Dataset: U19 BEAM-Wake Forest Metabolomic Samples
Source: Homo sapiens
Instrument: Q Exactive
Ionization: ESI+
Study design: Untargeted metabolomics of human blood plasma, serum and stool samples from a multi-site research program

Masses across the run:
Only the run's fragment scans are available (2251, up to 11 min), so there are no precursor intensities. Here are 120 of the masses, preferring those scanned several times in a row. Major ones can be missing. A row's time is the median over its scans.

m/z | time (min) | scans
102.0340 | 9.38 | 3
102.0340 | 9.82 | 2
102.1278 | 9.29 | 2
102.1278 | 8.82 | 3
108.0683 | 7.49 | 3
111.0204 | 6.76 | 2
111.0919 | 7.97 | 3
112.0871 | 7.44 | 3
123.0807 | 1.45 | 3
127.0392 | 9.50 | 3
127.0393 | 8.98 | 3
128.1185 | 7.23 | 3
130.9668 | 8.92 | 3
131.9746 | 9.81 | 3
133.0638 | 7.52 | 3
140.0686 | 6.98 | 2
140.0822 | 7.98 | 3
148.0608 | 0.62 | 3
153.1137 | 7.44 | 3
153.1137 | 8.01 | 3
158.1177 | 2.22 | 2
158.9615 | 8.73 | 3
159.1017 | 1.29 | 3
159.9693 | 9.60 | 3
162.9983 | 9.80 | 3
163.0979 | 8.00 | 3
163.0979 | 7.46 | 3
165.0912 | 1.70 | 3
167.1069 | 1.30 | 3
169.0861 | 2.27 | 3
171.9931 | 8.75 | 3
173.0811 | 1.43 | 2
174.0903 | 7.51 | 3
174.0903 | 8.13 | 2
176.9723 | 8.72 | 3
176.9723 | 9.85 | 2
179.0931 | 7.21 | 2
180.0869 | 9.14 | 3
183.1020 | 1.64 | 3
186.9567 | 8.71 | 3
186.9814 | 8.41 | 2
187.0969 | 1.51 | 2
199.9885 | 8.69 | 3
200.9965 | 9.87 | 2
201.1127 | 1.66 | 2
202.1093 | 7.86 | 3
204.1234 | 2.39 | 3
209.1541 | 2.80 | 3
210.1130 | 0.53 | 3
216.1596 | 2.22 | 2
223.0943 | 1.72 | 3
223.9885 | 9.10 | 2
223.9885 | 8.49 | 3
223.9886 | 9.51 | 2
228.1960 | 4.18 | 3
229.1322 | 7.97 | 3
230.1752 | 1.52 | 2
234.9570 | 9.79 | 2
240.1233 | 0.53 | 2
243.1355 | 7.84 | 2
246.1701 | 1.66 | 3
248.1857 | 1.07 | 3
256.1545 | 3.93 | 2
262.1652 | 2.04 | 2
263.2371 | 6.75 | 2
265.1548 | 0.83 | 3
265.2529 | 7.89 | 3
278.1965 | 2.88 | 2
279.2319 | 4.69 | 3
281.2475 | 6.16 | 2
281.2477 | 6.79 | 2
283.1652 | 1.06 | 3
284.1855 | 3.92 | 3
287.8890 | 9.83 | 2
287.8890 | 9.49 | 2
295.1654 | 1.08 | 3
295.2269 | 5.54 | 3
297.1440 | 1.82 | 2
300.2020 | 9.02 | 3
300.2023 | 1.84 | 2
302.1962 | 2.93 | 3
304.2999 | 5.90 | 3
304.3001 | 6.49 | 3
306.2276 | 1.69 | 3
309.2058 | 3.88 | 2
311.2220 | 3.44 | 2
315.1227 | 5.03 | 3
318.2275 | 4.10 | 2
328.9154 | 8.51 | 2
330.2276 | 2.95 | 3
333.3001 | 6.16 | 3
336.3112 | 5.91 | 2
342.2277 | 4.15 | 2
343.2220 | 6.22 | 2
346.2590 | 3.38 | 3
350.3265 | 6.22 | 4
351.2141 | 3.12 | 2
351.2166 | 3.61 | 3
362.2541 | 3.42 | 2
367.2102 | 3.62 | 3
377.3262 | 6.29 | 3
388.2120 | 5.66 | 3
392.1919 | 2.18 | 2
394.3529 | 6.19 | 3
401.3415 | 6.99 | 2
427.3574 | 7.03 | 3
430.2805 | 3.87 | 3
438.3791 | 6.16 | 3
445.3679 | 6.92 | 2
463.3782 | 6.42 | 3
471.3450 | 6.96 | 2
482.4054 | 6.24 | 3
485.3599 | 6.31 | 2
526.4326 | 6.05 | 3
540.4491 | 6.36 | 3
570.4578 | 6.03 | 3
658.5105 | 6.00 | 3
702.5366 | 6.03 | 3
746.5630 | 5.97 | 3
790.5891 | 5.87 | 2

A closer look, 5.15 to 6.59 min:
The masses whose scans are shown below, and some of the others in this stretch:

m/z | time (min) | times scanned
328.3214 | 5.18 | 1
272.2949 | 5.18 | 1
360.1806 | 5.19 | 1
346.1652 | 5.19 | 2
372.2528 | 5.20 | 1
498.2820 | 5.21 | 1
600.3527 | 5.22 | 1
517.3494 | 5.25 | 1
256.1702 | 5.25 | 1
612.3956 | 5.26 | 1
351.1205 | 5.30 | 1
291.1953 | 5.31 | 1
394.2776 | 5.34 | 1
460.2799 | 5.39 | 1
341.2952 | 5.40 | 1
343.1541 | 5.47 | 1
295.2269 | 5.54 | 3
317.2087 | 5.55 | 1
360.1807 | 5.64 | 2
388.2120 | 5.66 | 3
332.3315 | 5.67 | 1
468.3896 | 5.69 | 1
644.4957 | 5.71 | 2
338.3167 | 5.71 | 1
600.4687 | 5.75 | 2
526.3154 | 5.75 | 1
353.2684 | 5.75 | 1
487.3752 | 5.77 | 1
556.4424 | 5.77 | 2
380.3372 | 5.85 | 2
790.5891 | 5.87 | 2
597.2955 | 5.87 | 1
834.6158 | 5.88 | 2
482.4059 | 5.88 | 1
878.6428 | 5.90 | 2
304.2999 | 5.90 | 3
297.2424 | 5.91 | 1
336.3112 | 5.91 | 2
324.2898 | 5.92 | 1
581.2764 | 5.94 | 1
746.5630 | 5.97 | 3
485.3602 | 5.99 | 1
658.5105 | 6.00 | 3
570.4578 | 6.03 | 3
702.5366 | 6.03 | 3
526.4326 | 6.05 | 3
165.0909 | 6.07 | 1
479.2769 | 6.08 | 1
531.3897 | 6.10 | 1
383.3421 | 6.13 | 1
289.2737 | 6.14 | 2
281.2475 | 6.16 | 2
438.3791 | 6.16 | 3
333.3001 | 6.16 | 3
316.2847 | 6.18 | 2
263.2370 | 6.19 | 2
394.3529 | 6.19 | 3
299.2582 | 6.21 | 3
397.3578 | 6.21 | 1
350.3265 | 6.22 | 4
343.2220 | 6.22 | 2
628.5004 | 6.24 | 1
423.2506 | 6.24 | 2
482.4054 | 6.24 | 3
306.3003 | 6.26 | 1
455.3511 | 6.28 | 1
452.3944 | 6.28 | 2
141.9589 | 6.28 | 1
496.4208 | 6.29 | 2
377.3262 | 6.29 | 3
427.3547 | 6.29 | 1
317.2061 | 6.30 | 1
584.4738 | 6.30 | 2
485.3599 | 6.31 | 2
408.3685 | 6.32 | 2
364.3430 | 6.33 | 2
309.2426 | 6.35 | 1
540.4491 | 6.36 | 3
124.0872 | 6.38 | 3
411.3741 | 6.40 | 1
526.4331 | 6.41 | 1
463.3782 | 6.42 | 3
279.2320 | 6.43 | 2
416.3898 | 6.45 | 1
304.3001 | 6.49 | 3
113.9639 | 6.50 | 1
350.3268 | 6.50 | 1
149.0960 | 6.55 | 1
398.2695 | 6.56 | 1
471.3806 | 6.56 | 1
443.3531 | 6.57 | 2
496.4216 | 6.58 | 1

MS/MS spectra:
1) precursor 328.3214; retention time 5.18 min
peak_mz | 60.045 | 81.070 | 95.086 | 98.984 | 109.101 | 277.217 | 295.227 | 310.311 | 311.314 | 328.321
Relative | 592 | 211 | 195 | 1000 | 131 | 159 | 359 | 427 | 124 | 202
Ion C20H42NO2+, likely [M+H]+ of C20H41NO2; structure open.
Peaks:
- 328.321 precursor
- 310.311 C20H40NO+ (loss of H2O)
- 109.101 C8H13+
- 95.086 C7H11+
- 81.070 C6H9+
- 60.045 C2H6NO+

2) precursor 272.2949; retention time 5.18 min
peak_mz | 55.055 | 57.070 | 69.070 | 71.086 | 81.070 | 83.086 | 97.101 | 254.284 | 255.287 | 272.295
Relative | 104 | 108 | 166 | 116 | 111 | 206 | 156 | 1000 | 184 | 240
Ion C17H38NO+, likely [M+H]+ of C17H37NO; structure open.
Peaks:
- 272.295 precursor
- 254.284 C17H36N+ (loss of H2O)
- 97.101 C7H13+
- 83.086 C6H11+
- 81.070 C6H9+
- 71.086 C5H11+
- 69.070 C5H9+
- 57.070 C4H9+
- 55.055 C4H7+

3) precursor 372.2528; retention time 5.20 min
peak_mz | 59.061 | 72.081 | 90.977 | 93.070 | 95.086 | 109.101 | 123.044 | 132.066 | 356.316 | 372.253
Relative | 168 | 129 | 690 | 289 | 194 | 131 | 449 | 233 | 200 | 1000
Ion C23H34NO3+, likely [M+H]+ of C23H33NO3; structure open. This scan alone may not settle the call.
Peaks:
- 372.253 precursor
- 132.066 C5H10NO3+
- 123.044 C7H7O2+
- 109.101 C8H13+
- 95.086 C7H11+
- 93.070 C7H9+
- 72.081 C4H10N+
Ranked candidates for C23H33NO3 [M+H]+:
- CC(C)CNC(=O)C=CC=CCCCCCCC=Cc1ccc(O)c(O)c1 (in silico), p=0.11
- CC(C)CNC(=O)C=CCCCCCCCC=Cc1ccc2c(c1)OCO2, p=0.03
- O=C(C=CCCCCCCCCC=Cc1ccc(O)c(O)c1)N1CCCC1 (in silico), p=0.03
- not listed, p=0.83

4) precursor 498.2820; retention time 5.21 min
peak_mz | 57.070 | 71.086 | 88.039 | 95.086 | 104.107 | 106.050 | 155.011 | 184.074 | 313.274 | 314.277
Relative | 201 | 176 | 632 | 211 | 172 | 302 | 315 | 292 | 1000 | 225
Tentatively the lipid LPS 16:0 (C22H44NO9P, [M+H]+).
Peaks:
- 313.274 C19H37O3+
- 184.074 C5H15NO4P+
- 155.011 C3H8O5P+
- 106.050 C3H8NO3+
- 104.107 C5H14NO+
- 95.086 C7H11+
- 88.039 C3H6NO2+
- 71.086 C5H11+
- 57.070 C4H9+

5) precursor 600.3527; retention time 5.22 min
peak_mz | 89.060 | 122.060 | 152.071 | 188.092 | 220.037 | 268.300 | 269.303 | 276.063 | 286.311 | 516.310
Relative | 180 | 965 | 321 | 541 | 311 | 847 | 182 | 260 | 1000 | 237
Tentative formulas, best first: C34H50NO8+ 0.53. Assuming C34H50NO8+: fragment formulas: 516.310 C33H42NO4+, 286.311 C18H40NO+, 268.300 C18H38N+, 188.092 C8H14NO4+, 152.071 C8H10NO2+, 122.060 C7H8NO+.

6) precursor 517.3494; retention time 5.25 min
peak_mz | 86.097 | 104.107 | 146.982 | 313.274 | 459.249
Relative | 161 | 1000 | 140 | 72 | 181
Low-mass fragments fit 104.107 C5H14NO+, 86.097 C5H12N+. Tentative formulas, best first: C26H49N2O8+ 0.08.

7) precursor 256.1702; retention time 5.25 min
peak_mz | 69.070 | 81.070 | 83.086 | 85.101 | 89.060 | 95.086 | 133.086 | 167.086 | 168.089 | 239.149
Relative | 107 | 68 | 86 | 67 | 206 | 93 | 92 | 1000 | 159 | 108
Best ion formula, uncertain: C17H22NO+. Likely class: Benzene and substituted derivatives. This scan alone may not settle the call.
Peaks:
- 167.086 C13H11+ (loss of C4H11NO)
- 95.086 C7H11+
- 85.101 C6H13+
- 83.086 C6H11+
- 81.070 C6H9+
- 69.070 C5H9+

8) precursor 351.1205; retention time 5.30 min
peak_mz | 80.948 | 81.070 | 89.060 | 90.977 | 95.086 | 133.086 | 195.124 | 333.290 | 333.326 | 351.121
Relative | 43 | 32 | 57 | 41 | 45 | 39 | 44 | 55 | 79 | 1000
Composition C19H20NaO5+; not identified further. This ion alone may not settle the call.

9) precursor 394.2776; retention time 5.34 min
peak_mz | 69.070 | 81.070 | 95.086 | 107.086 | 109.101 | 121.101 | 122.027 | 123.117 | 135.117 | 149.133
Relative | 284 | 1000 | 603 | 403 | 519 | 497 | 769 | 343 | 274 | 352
[M+H]+ of C23H39NO2S; best candidate, uncertain: S-geranylgeranyl-cysteine, CC(C)=CCCC(C)=CCCC(C)=CCCC(C)=CCSCC(N)C(=O)O. Likely class: Prenol lipids.
Peaks:
- 149.133 C11H17+
- 135.117 C10H15+
- 123.117 C9H15+
- 122.027 C3H8NO2S+
- 121.101 C9H13+
- 109.101 C8H13+
- 107.086 C8H11+
- 95.086 C7H11+
- 81.070 C6H9+
- 69.070 C5H9+
Ranked candidates for C23H39NO2S [M+H]+:
- S-geranylgeranyl-cysteine, CC(C)=CCCC(C)=CCCC(C)=CCCC(C)=CCSCC(N)C(=O)O, p=0.58
- CC(C)=CCCC(C)=CCC(C=C(C)CCC=C(C)C)SCC(N)C(=O)O, p=0.06
- CC(C)=CCCC(C)=CCCC(C)=CCCC(C)=CCNC(CS)C(=O)O, p=0.05
- CC(C)=CCCC(C)=CCCC(C)=CCCC(C)=CCOC(=O)C(N)CS, p=0.03
- not listed, p=0.28

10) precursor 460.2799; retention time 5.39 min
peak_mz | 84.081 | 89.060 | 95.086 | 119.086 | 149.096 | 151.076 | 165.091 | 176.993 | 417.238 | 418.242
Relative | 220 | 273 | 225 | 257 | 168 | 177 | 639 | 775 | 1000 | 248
Likely the lipid LPE O-16:1 (C21H44NO6P, [M+Na]+).
Peaks:
- 417.238 C19H39NaO6P+ (loss of C2H5N)
- 176.993 C3H7NaO5P+
- 165.091 C10H13O2+
- 151.076 C9H11O2+
- 149.096 C10H13O+
- 119.086 C9H11+
- 95.086 C7H11+
- 84.081 C5H10N+

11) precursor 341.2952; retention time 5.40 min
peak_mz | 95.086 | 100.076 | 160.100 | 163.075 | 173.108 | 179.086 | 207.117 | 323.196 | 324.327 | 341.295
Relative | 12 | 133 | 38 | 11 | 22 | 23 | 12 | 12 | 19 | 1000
Low-mass fragments fit 173.108 C11H13N2+, 100.076 C5H10NO+, 95.086 C7H11+.

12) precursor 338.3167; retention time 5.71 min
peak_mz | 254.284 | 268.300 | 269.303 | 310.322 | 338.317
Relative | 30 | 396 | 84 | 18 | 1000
Tentative formulas, best first: C20H40N3O+ 0.69. Top candidate: [M+H]+ of C20H39N3O. Assuming C20H40N3O+: fragment formulas: 310.322 C19H40N3+, 268.300 C18H38N+, 254.284 C17H36N+.

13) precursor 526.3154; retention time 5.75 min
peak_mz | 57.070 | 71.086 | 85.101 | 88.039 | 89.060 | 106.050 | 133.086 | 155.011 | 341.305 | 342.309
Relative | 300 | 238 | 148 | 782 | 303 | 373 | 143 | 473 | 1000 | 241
Tentatively the lipid LPS 18:0 (C24H48NO9P, [M+H]+).
Peaks:
- 341.305 C21H41O3+
- 155.011 C3H8O5P+
- 133.086 C6H13O3+
- 106.050 C3H8NO3+
- 89.060 C4H9O2+
- 88.039 C3H6NO2+
- 85.101 C6H13+
- 71.086 C5H11+
- 57.070 C4H9+

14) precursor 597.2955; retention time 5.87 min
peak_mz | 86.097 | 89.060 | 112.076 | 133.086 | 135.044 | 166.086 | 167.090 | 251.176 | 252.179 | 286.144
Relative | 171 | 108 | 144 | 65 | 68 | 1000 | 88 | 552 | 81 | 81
Ion C36H41N2O6+, likely [M+H]+ of C36H40N2O6; structure open.
Peaks:
- 286.144 C17H20NO3+
- 251.176 C14H23N2O2+
- 166.086 C9H12NO2+
- 135.044 C8H7O2+
- 112.076 C6H10NO+
- 86.097 C5H12N+
Ranked candidates for C36H40N2O6 [M+H]+:
- O=C(C1C(C=CC=Cc2ccc3c(c2)OCO3)C(C=Cc2ccc3c(c2)OCO3)C1C(=O)N1CCCCC1)N1CCCCC1, p=0.15
- not listed, p=0.85

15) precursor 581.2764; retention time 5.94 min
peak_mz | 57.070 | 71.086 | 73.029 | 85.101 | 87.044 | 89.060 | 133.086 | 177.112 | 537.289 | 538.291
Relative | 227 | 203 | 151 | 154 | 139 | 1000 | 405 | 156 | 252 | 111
Best ion formula, uncertain: C34H37N4O5+. This ion alone may not settle the call.
Peaks:
- 87.044 C4H7O2+
- 85.101 C6H13+
- 73.029 C3H5O2+
- 71.086 C5H11+
- 57.070 C4H9+

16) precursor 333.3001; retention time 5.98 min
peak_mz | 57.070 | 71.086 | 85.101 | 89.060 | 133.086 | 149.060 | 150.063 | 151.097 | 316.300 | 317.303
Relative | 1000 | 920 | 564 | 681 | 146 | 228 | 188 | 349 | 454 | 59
[M+H]+ of C19H40O4; a weak lead is 2-[2-(2-tridecoxyethoxy)ethoxy]ethanol, CCCCCCCCCCCCCOCCOCCOCCO or something close to it. Likely class: Organooxygen compounds.
Peaks:
- 151.097 C6H15O4+
- 85.101 C6H13+
- 71.086 C5H11+
- 57.070 C4H9+

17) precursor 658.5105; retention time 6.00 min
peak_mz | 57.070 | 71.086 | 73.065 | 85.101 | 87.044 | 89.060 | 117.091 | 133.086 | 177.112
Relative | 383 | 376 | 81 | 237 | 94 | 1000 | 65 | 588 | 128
[M+NH4]+ of C33H68O11; a weak lead is C13-Alcohol-10-ethoxylate, CCCCCCCCCCCCCOCCOCCOCCOCCOCCOCCOCCOCCOCCOCCO or something close to it.
Peaks:
- 177.112 C8H17O4+
- 133.086 C6H13O3+
- 117.091 C6H13O2+
- 89.060 C4H9O2+
- 87.044 C4H7O2+
- 85.101 C6H13+
- 73.065 C4H9O+
- 71.086 C5H11+
- 57.070 C4H9+
Ranked candidates for C33H68O11 [M+NH4]+:
- C13-Alcohol-10-ethoxylate, CCCCCCCCCCCCCOCCOCCOCCOCCOCCOCCOCCOCCOCCOCCO, p=0.38
- CC(C)CCCCCCCCCCOCCOCCOCCOCCOCCOCCOCCOCCOCCOCCO, p=0.04
- not listed, p=0.58

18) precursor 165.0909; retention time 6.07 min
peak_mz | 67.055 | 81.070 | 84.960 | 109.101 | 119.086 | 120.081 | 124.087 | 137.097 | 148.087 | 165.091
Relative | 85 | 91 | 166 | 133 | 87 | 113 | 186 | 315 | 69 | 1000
Losses from the precursor: CO to 137.097, CH2O2 to 119.086. Low-mass fragments fit 148.087 C8H10N3+, 137.097 C9H13O+, 124.087 C6H10N3+, 120.081 C8H10N+, 119.086 C9H11+, 109.101 C8H13+, 81.070 C6H9+, 67.055 C5H7+.

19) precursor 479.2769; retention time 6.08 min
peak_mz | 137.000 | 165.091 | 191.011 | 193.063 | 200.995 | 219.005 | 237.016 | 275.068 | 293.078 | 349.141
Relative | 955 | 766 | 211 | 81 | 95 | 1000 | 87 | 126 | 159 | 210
Tentative formulas, best first: C23H44O8P+ 0.71. Top candidate: [M+H]+ of C23H43O8P. Assuming C23H44O8P+: peaks explained: 349.141 C15H26O7P+, 293.078 C11H18O7P+, 237.016 C7H10O7P+, 219.005 C7H8O6P+, 200.995 C7H6O5P+, 193.063 C7H14O4P+, 191.011 C6H8O5P+, 165.091 C10H13O2+, 137.000 C3H6O4P+.

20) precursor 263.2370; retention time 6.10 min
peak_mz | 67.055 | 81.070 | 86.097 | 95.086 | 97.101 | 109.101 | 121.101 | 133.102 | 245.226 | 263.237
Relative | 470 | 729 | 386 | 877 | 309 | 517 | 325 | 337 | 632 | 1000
Losses from the precursor: H2O to 245.226. Low-mass fragments fit 133.102 C10H13+, 121.101 C9H13+, 109.101 C8H13+, 97.101 C7H13+, 95.086 C7H11+, 81.070 C6H9+, 67.055 C5H7+.

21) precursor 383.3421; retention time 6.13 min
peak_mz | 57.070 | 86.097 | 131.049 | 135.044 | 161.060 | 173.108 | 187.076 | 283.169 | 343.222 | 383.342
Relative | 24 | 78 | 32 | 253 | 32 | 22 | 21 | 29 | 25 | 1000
Low-mass fragments fit 173.108 C11H13N2+, 86.097 C5H12N+, 57.070 C4H9+.

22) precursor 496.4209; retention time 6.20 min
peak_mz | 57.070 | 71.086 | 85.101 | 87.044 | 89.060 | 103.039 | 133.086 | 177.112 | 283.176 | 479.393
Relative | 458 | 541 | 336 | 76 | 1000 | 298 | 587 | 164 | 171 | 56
Ion C26H58NO7+, likely [M+NH4]+ of C26H54O7; structure open.
Peaks:
- 283.176 C12H27O7+
- 103.039 C4H7O3+
- 87.044 C4H7O2+
- 85.101 C6H13+
- 71.086 C5H11+
- 57.070 C4H9+
Ranked candidates for C26H54O7 [M+NH4]+:
- 3,6,9,12,15,18-Hexaoxadotriacontan-1-ol, CCCCCCCCCCCCCCOCCOCCOCCOCCOCCOCCO, p=0.48
- not listed, p=0.52

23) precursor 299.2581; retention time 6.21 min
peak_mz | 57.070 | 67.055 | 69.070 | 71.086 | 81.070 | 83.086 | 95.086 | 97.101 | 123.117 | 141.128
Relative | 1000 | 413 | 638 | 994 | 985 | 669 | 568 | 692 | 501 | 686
Composition C18H35O3+; not identified further. Likely class: Fatty Acyls.
Peaks:
- 141.128 C9H17O+
- 123.117 C9H15+
- 97.101 C7H13+
- 95.086 C7H11+
- 83.086 C6H11+
- 81.070 C6H9+
- 71.086 C5H11+
- 69.070 C5H9+
- 67.055 C5H7+
- 57.070 C4H9+

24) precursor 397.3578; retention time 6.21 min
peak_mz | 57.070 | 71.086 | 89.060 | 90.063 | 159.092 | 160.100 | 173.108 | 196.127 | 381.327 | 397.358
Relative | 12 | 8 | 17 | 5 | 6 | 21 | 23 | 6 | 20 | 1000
Best ion formula, uncertain: C27H45N2+.
Peaks:
- 397.358 precursor
- 381.327 C26H41N2+ (loss of CH4)
- 173.108 C11H13N2+
- 160.100 C10H12N2+•
- 159.092 C10H11N2+
- 71.086 C5H11+
- 57.070 C4H9+

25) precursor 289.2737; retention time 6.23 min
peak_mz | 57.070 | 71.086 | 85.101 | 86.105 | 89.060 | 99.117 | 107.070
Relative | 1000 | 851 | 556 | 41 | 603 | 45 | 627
Ion C17H37O3+, likely [M+H]+ of C17H36O3; structure open. Likely class: Organooxygen compounds.
Peaks:
- 107.070 C4H11O3+
- 99.117 C7H15+
- 85.101 C6H13+
- 71.086 C5H11+
- 57.070 C4H9+
Ranked candidates for C17H36O3 [M+H]+:
- 2-(2-tridecoxyethoxy)ethanol, CCCCCCCCCCCCCOCCOCCO, p=0.27
- not listed, p=0.73

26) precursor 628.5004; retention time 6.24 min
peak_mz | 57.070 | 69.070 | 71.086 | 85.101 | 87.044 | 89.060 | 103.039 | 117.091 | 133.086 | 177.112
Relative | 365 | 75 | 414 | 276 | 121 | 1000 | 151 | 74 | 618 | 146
Level 3: related to the [M+NH4]+ ion of Polidocanol, CCCCCCCCCCCCOCCOCCOCCOCCOCCOCCOCCOCCOCCO, with +C2H4 (+28.0313 Da). Likely C32H66O10, observed as [M+NH4]+. Likely change: C2H4 more (chain two carbons longer, or two methyls). Treat the relationship as a lead only.
Peaks:
- 177.112 C8H17O4+
- 133.086 C6H13O3+
- 117.091 C6H13O2+
- 89.060 C4H9O2+
- 87.044 C4H7O2+
- 85.101 C6H13+
- 71.086 C5H11+
- 69.070 C5H9+
- 57.070 C4H9+

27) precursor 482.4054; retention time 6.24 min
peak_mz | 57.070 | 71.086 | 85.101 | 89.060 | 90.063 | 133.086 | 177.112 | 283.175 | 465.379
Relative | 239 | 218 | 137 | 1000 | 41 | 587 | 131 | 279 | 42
Ion C25H56NO7+, likely [M+NH4]+ of C25H52O7; structure open.
Peaks:
- 465.379 C25H53O7+ (loss of NH3)
- 283.175 C12H27O7+
- 85.101 C6H13+
- 71.086 C5H11+
- 57.070 C4H9+

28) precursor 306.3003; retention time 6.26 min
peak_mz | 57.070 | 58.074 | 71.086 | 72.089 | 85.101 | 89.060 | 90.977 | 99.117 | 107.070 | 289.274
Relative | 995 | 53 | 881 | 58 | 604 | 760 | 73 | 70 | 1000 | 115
Ion C17H40NO3+, likely [M+NH4]+ of C17H36O3; structure open. Likely class: Organooxygen compounds.
Peaks:
- 289.274 C17H37O3+ (loss of NH3)
- 107.070 C4H11O3+
- 99.117 C7H15+
- 85.101 C6H13+
- 71.086 C5H11+
- 57.070 C4H9+
Ranked candidates for C17H36O3 [M+NH4]+:
- 2-(2-tridecoxyethoxy)ethanol, CCCCCCCCCCCCCOCCOCCO, p=0.17
- not listed, p=0.83

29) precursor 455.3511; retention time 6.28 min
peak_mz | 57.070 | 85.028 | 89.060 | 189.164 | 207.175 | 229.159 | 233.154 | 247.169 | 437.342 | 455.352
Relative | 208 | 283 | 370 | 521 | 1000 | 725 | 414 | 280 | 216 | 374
Composition C30H47O3+; not identified further. Likely class: Prenol lipids.
Peaks:
- 455.352 precursor
- 437.342 C30H45O2+ (loss of H2O)
- 247.169 C16H23O2+
- 233.154 C15H21O2+
- 229.159 C16H21O+
- 207.175 C14H23O+
- 189.164 C14H21+
- 85.028 C4H5O2+
- 57.070 C4H9+

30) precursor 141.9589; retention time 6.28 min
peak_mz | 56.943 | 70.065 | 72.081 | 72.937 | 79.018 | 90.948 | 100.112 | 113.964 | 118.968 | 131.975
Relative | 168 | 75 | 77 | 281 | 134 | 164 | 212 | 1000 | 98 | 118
Reads as inorganic or metal-containing ion.

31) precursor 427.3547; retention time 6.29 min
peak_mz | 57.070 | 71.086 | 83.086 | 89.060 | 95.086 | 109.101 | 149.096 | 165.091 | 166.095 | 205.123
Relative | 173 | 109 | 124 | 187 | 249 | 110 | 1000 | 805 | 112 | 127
Low-mass fragments fit 149.096 C10H13O+, 109.101 C8H13+, 95.086 C7H11+, 89.060 C4H9O2+, 83.086 C6H11+, 71.086 C5H11+, 57.070 C4H9+. Tentative formulas, best first: C24H47N2O4+ 0.26.

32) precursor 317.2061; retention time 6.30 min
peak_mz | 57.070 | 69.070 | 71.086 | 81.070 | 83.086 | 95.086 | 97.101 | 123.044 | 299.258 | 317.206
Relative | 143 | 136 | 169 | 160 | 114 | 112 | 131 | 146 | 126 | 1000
Low-mass fragments fit 97.101 C7H13+, 95.086 C7H11+, 83.086 C6H11+, 81.070 C6H9+, 71.086 C5H11+, 69.070 C5H9+, 57.070 C4H9+.

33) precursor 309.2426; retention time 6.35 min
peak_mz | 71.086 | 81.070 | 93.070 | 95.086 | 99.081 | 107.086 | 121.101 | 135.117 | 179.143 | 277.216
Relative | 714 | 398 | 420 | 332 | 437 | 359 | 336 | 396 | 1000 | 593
Tentatively the lipid FA 18:3;O methyl ester (C19H32O3, [M+H]+).
Peaks:
- 277.216 C18H29O2+ (loss of CH4O)
- 179.143 C12H19O+
- 135.117 C10H15+
- 121.101 C9H13+
- 107.086 C8H11+
- 99.081 C6H11O+
- 95.086 C7H11+
- 93.070 C7H9+
- 81.070 C6H9+
- 71.086 C5H11+

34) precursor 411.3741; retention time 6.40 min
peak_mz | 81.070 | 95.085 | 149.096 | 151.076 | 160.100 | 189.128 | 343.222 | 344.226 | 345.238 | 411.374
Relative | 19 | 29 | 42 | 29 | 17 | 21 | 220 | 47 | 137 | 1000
Low-mass fragments fit 151.076 C9H11O2+, 149.096 C10H13O+, 95.085 C7H11+, 81.070 C6H9+.

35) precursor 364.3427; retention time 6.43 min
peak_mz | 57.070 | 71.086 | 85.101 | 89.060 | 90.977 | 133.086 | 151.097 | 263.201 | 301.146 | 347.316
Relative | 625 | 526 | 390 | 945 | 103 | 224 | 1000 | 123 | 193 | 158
Ion C20H46NO4+, likely [M+NH4]+ of C20H42O4; structure open. Likely class: Organooxygen compounds.
Peaks:
- 347.316 C20H43O4+ (loss of NH3)
- 151.097 C6H15O4+
- 85.101 C6H13+
- 71.086 C5H11+
- 57.070 C4H9+
Ranked candidates for C20H42O4 [M+NH4]+:
- 2-[2-(2-tetradecoxyethoxy)ethoxy]ethanol, CCCCCCCCCCCCCCOCCOCCOCCO, p=0.44
- not listed, p=0.56

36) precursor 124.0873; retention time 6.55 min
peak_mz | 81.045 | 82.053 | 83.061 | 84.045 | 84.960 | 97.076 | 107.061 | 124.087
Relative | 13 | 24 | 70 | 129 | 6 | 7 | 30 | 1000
Composition C6H10N3+; not identified further. Likely class: Diazines.
Peaks:
- 124.087 precursor
- 107.061 C6H7N2+ (loss of NH3)
- 97.076 C5H9N2+ (loss of HCN)
- 83.061 C4H7N2+ (loss of C2H3N)
- 81.045 C4H5N2+ (loss of C2H5N)

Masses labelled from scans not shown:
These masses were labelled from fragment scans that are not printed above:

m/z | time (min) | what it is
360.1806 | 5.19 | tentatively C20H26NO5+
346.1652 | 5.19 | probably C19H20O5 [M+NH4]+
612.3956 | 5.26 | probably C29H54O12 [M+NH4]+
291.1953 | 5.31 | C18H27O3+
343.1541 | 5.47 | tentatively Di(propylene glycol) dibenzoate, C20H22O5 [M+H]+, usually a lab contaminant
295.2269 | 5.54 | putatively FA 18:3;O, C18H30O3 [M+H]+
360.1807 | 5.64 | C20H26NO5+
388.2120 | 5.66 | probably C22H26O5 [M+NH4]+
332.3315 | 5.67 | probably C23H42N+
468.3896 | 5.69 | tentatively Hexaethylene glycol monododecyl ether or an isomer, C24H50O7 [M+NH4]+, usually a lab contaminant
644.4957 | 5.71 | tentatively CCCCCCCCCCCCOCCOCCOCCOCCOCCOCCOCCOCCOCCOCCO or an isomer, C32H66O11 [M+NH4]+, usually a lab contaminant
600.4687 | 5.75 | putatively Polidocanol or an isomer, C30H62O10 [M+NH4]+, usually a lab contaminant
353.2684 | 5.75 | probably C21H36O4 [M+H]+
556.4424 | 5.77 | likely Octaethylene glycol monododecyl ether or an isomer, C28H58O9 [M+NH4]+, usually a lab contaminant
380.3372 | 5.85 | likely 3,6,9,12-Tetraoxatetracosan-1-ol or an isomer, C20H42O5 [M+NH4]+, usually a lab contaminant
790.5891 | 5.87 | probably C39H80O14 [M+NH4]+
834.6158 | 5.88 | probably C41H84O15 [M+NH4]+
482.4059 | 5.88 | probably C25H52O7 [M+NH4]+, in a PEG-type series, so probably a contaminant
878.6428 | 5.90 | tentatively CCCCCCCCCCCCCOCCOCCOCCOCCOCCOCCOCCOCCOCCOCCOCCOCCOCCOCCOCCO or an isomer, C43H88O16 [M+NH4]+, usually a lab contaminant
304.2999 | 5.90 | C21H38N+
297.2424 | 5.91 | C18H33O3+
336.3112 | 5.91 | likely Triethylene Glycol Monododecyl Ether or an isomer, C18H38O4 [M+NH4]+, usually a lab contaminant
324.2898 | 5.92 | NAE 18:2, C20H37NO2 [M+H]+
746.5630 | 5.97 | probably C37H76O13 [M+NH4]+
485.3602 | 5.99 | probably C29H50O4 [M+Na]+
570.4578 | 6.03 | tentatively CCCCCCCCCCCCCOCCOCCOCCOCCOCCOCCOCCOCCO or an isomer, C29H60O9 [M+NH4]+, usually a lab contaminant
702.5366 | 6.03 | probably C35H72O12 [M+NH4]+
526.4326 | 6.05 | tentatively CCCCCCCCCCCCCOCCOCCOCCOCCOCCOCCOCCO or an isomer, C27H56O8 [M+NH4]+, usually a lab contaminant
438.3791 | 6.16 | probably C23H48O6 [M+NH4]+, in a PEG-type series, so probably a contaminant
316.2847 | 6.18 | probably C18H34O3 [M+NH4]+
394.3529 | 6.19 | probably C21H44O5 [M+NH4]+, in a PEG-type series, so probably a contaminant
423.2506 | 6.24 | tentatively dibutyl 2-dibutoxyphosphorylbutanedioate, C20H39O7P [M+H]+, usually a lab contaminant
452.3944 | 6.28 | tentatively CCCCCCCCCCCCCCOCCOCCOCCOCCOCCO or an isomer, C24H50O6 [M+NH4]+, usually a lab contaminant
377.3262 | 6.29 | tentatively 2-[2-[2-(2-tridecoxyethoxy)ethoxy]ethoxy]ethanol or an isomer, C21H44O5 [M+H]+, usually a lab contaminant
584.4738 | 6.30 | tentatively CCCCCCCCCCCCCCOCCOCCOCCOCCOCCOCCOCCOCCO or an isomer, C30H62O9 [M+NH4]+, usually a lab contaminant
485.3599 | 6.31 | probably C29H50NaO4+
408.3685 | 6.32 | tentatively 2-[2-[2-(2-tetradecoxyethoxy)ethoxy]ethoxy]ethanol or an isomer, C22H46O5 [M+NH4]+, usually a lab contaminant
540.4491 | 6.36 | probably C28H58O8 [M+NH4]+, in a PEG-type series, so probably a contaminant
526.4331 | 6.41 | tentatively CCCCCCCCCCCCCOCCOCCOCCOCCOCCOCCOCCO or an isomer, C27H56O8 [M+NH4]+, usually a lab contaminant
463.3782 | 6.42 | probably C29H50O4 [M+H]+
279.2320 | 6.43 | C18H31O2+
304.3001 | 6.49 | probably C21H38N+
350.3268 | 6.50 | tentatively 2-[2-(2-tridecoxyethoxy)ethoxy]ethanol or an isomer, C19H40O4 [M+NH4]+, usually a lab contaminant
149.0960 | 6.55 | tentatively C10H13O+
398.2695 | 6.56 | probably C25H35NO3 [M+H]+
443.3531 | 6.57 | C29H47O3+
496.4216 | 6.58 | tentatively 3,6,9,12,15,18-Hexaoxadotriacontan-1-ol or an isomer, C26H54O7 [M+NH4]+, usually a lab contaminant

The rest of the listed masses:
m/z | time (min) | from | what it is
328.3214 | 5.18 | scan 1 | probably C20H41NO2 [M+H]+
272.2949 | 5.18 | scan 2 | probably C17H37NO [M+H]+
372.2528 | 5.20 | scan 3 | probably C23H33NO3 [M+H]+
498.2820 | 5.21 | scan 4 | tentatively LPS 16:0, C22H44NO9P [M+H]+
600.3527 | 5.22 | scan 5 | unknown
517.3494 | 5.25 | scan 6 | unknown
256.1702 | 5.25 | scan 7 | tentatively C17H22NO+
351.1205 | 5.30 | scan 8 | probably C19H20NaO5+
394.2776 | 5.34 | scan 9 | tentatively S-geranylgeranyl-cysteine, C23H39NO2S [M+H]+
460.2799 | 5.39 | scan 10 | likely LPE O-16:1, C21H44NO6P [M+Na]+
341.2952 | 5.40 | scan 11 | unknown
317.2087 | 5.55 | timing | probably [M+Na]+ of the molecule that gives 295.2269 (putatively FA 18:3;O)
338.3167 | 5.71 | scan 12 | unknown
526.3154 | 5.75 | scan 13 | tentatively LPS 18:0, C24H48NO9P [M+H]+
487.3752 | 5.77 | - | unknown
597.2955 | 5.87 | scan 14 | probably C36H40N2O6 [M+H]+
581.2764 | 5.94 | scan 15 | tentatively C34H37N4O5+
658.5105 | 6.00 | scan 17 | tentatively C13-Alcohol-10-ethoxylate or an isomer, C33H68O11 [M+NH4]+, usually a lab contaminant
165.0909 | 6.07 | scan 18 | unknown
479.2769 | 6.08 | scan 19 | unknown
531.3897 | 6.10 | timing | probably [M+Na]+ of the molecule that gives 526.4326 (tentatively CCCCCCCCCCCCCOCCOCCOCCOCCOCCOCCOCCO or an isomer), usually a lab contaminant
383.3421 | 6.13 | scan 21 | unknown
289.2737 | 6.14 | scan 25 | probably C17H36O3 [M+H]+
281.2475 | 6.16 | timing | probably [M+H-H2O]+ of the molecule that gives 316.2847 (C18H34O3)
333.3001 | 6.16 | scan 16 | tentatively 2-[2-(2-tridecoxyethoxy)ethoxy]ethanol or an isomer, C19H40O4 [M+H]+, usually a lab contaminant
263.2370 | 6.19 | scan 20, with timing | probably [M+H-2H2O]+ of the molecule that gives 316.2847 (C18H34O3)
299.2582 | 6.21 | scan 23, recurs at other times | C18H35O3+ (perhaps background, or a peak's tail)
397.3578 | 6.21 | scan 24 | tentatively C27H45N2+
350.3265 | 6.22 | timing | probably [M+NH4]+ of the molecule that gives 333.3001 (tentatively 2-[2-(2-tridecoxyethoxy)ethoxy]ethanol or an isomer), usually a lab contaminant
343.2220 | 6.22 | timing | probably [M+2Na-H]+ of the molecule that gives 316.2847 (C18H34O3)
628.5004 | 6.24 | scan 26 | probably C32H66O10 [M+NH4]+, in a PEG-type series, so probably a contaminant
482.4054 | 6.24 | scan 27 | probably C25H52O7 [M+NH4]+, in a PEG-type series, so probably a contaminant
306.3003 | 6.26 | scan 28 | probably C17H36O3 [M+NH4]+, in a PEG-type series, so probably a contaminant
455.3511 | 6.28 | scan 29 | C30H47O3+
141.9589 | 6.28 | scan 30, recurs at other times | probably an inorganic or metal-containing ion (perhaps background, or a peak's tail)
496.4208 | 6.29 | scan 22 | probably C26H54O7 [M+NH4]+, in a PEG-type series, so probably a contaminant
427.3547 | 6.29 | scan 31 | unknown
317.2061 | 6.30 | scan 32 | unknown
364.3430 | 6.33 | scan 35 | probably C20H42O4 [M+NH4]+, in a PEG-type series, so probably a contaminant
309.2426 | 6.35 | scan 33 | tentatively FA 18:3;O methyl ester, C19H32O3 [M+H]+
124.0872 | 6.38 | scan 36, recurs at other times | C6H10N3+ (perhaps background, or a peak's tail)
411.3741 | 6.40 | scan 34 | unknown
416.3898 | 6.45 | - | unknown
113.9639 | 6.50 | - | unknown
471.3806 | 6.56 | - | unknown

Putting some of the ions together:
- At 5.54 min, 2 masses probably come from one molecule, putatively FA 18:3;O (C18H30O3): 295.2269 [M+H]+ and 317.2087 [M+Na]+.
- At 6.05 min, 2 masses probably come from one molecule, tentatively CCCCCCCCCCCCCOCCOCCOCCOCCOCCOCCOCCO or an isomer (C27H56O8), usually a lab contaminant: 526.4326 [M+NH4]+ and 531.3897 [M+Na]+.
- At 6.16 min, 2 masses probably come from one molecule, tentatively 2-[2-(2-tridecoxyethoxy)ethoxy]ethanol or an isomer (C19H40O4), usually a lab contaminant: 333.3001 [M+H]+ and 350.3265 [M+NH4]+.
- At 6.18 min, 4 masses probably come from one molecule, C18H34O3: 316.2847 [M+NH4]+, 281.2475 [M+H-H2O]+, 263.2370 [M+H-2H2O]+ and 343.2220 [M+2Na-H]+.